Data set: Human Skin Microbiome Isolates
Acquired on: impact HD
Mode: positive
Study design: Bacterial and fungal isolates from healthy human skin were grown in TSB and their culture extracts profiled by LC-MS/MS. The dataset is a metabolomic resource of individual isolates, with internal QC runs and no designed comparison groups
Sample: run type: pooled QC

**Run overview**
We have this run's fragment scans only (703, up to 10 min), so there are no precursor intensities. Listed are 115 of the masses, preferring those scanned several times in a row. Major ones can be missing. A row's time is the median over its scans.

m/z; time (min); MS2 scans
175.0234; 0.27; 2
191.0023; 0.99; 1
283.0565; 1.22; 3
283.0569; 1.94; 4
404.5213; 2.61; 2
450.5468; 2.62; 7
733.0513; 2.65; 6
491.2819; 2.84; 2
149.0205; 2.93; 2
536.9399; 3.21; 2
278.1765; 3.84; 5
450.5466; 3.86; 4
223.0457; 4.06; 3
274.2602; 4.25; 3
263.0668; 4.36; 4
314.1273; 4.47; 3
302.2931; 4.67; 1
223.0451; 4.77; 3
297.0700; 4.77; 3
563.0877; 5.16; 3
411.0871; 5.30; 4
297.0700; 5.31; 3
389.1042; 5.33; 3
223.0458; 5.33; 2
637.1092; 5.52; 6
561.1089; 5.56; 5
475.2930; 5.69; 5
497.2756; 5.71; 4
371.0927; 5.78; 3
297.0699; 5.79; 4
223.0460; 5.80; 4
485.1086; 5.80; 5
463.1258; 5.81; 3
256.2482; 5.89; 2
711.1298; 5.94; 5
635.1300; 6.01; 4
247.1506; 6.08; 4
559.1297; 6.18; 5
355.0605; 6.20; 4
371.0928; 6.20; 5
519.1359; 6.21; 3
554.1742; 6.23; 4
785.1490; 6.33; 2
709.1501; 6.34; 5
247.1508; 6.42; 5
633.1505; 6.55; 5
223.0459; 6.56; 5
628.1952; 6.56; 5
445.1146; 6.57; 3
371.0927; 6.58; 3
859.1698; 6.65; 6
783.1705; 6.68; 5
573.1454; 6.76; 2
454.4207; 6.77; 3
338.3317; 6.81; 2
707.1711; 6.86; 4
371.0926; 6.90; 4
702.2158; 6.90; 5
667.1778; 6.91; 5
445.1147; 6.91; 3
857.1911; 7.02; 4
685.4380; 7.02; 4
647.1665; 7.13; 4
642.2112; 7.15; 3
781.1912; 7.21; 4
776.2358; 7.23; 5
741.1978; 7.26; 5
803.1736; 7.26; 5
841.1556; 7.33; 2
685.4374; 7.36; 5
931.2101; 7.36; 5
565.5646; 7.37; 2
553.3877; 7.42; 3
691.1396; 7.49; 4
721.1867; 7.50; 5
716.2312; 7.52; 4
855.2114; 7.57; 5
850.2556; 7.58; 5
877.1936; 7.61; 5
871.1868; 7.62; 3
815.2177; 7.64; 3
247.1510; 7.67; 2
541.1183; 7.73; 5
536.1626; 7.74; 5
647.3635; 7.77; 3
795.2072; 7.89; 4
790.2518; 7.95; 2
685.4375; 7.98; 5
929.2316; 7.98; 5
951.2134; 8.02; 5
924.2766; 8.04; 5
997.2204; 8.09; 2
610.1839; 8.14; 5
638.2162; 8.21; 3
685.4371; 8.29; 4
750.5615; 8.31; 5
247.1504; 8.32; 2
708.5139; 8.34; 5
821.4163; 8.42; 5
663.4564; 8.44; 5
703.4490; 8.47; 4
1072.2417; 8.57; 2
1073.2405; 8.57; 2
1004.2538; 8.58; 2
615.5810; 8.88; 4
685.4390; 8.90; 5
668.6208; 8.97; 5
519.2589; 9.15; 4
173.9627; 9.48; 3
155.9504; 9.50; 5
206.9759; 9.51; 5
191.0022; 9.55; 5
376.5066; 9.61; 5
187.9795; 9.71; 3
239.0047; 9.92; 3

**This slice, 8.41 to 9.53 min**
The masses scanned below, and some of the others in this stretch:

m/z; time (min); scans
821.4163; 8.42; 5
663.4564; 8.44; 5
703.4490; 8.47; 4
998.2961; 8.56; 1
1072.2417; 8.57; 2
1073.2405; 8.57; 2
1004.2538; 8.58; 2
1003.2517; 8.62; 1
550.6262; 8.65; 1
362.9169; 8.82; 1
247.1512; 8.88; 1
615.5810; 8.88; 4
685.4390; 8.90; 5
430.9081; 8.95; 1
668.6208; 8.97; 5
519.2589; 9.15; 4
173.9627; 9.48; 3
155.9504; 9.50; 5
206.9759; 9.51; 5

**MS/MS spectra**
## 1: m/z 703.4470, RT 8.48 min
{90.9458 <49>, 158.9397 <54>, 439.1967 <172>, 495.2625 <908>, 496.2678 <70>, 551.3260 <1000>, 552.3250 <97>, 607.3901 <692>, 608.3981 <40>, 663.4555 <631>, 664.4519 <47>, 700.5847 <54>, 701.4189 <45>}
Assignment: Ion formula probably C42H65NaO5P+. Confidence 0.87.
Peak formulas, by exact mass: 663.4555 C42H64O4P+ (loss of HNaO); 551.3260 C32H49NaO4P+ (loss of C10H16O); 495.2625 C28H41NaO4P+

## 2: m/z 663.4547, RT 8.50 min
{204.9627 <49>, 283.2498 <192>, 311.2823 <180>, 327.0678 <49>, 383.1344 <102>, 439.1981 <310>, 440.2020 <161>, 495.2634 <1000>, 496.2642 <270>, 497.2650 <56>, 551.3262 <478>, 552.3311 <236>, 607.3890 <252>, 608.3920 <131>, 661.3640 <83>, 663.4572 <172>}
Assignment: The ion is C42H64O4P+. This scan alone may not settle the call.

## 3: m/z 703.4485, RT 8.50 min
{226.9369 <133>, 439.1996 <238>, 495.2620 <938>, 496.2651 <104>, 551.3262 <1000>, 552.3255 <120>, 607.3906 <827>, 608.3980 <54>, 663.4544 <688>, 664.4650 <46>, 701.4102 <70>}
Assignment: Ion formula probably C42H65NaO5P+. Confidence 0.87.
Peak formulas, by exact mass: 663.4544 C42H64O4P+ (loss of HNaO); 551.3262 C32H49NaO4P+ (loss of C10H16O); 495.2620 C28H41NaO4P+; 439.1996 C24H33NaO4P+

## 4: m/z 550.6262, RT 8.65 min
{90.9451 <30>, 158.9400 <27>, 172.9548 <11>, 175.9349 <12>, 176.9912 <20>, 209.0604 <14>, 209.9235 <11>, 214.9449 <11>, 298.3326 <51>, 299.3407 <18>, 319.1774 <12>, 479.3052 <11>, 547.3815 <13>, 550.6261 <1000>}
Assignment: Reads as inorganic or metal-containing ion. This scan alone may not settle the call. Confidence 0.78.

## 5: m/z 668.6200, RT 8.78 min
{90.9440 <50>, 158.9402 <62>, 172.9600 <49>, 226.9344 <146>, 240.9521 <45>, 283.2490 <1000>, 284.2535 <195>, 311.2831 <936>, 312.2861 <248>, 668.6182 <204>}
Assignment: Ion formula probably C41H82NO5+. The call may need more than this one scan.

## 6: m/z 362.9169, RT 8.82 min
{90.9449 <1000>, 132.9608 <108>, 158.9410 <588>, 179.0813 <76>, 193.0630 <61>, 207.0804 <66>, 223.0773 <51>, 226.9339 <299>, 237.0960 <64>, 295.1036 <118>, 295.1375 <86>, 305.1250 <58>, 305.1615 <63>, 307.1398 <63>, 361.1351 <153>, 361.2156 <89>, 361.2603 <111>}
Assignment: Reads as inorganic or metal-containing ion. Confidence 0.80.

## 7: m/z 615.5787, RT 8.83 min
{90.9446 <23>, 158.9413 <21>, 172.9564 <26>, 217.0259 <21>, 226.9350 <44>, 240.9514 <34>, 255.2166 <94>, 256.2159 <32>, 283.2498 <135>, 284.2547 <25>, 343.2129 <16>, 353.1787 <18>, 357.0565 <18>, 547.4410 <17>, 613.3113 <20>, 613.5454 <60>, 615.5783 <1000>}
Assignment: Ion formula probably C38H76N2NaO2+. This scan alone may not settle the call.

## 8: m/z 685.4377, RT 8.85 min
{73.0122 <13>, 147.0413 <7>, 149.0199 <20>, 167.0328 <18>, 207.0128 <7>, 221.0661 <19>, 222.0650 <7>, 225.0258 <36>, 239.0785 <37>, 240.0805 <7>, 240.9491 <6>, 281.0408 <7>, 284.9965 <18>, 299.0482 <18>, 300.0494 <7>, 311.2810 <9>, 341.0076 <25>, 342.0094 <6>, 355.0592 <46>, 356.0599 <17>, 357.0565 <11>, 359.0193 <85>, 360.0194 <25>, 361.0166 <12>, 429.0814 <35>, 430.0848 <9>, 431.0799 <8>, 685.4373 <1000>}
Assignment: Ion formula probably C42H63NaO4P+. Another ion of the same compound would help confirm this.

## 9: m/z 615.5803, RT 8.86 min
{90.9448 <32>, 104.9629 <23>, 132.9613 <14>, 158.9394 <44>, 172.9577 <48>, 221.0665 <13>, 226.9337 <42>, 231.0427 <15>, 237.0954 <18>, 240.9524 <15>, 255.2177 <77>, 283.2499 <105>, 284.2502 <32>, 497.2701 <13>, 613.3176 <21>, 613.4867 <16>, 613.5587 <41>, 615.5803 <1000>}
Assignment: Reads as inorganic or metal-containing ion. Confidence 0.80.

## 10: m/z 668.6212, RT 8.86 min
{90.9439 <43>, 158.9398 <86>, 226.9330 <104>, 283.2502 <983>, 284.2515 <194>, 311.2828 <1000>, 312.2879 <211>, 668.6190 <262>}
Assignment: Tentative formulas, best first: C41H82NO5+, score 0.31. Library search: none.

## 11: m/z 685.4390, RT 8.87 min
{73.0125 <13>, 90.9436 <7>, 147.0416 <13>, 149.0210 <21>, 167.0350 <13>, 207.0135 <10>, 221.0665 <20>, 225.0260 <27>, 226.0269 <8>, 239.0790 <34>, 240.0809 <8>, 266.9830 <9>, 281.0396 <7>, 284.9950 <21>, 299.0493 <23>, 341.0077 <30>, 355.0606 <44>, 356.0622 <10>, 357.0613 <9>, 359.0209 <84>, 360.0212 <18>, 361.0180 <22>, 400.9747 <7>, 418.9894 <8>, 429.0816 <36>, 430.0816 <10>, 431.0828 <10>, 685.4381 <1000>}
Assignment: Ion formula probably C42H63NaO4P+. Another ion of the same compound would help confirm this.

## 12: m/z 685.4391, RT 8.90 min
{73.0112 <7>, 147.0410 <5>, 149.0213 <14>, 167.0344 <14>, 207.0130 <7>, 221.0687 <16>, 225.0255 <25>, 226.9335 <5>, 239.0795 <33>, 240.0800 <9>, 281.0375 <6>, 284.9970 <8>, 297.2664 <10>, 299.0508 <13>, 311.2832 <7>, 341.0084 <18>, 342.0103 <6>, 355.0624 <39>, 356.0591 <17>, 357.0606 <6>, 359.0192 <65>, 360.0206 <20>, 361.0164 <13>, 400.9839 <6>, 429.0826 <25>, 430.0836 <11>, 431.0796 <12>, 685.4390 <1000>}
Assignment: Ion formula probably C42H63NaO4P+. Another ion of the same compound would help confirm this.

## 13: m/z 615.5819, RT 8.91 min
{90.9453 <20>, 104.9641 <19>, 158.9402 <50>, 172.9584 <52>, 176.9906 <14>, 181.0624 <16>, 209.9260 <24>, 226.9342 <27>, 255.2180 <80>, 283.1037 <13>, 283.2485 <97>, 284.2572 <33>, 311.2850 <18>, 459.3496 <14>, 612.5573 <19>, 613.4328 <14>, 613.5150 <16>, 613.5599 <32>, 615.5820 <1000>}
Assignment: Reads as inorganic or metal-containing ion. Confidence 0.80.

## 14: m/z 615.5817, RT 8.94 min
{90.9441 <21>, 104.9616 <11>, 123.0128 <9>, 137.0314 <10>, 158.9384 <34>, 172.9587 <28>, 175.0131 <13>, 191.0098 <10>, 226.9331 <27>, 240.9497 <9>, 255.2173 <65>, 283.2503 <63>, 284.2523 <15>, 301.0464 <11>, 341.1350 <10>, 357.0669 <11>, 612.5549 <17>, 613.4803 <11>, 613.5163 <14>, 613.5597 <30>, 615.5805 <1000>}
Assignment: Reads as inorganic or metal-containing ion. Confidence 0.80.

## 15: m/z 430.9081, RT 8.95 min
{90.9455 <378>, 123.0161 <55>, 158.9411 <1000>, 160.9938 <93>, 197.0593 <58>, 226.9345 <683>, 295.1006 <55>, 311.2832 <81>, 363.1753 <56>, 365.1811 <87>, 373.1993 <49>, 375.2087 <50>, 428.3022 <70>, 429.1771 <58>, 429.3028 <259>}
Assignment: Reads as inorganic or metal-containing ion. Confidence 0.80.

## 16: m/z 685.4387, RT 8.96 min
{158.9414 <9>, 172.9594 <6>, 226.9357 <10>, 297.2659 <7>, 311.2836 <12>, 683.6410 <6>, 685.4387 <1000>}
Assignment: Ion formula probably C42H63NaO4P+. Another ion of the same compound would help confirm this.

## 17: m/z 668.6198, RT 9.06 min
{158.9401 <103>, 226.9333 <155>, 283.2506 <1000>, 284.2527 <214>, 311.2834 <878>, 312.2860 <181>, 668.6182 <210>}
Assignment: Ion formula probably C41H82NO5+. The call may need more than this one scan.

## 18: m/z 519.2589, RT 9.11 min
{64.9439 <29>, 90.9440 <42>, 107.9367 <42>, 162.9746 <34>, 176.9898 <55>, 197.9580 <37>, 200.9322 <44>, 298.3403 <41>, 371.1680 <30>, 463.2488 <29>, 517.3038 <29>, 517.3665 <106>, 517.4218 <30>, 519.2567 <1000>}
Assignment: Ion formula probably C26H40NaO9+. This scan alone may not settle the call.

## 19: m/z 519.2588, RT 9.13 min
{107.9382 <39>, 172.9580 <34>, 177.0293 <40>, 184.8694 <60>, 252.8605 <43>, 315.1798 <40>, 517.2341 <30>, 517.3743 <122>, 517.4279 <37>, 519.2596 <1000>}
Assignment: Ion formula probably C27H34F3N4O3+. This scan alone may not settle the call.

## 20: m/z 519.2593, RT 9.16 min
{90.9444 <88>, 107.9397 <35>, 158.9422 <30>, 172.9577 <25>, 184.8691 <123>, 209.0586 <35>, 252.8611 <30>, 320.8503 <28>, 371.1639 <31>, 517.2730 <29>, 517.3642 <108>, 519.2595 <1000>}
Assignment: Ion formula probably C26H40NaO9+. This scan alone may not settle the call.

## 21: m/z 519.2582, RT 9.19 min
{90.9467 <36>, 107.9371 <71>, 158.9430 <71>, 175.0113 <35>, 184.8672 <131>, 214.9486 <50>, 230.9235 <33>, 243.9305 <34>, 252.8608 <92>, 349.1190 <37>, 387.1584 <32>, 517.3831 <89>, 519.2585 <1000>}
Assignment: Ion formula probably C27H34F3N4O3+. This scan alone may not settle the call.

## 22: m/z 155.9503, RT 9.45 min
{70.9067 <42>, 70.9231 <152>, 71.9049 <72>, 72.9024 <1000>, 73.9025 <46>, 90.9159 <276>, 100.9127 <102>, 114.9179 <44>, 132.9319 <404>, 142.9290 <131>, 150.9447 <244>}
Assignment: Reads as inorganic or metal-containing ion. Confidence 0.80.

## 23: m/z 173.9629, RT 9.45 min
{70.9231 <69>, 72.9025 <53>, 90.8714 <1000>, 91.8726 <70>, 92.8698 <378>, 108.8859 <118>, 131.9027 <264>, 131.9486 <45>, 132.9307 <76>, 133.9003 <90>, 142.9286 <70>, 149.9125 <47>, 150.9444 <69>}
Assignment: Reads as inorganic or metal-containing ion. Confidence 0.80.

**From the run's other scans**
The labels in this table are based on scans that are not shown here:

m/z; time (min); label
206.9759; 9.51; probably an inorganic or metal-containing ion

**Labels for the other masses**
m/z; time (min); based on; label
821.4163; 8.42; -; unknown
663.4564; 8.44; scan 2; probably C42H64O4P+
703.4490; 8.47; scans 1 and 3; tentatively C42H65NaO5P+
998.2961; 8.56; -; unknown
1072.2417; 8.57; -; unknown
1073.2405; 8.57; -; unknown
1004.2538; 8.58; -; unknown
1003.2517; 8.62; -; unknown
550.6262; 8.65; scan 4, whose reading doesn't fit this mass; unknown
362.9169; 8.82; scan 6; probably an inorganic or metal-containing ion
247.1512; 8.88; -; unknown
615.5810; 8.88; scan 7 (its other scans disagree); tentatively C38H76N2NaO2+
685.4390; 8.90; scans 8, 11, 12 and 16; tentatively C42H63NaO4P+
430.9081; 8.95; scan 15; probably an inorganic or metal-containing ion
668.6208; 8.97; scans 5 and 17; tentatively C41H82NO5+
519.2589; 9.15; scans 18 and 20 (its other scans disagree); tentatively C26H40NaO9+
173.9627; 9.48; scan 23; probably an inorganic or metal-containing ion
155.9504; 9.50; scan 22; probably an inorganic or metal-containing ion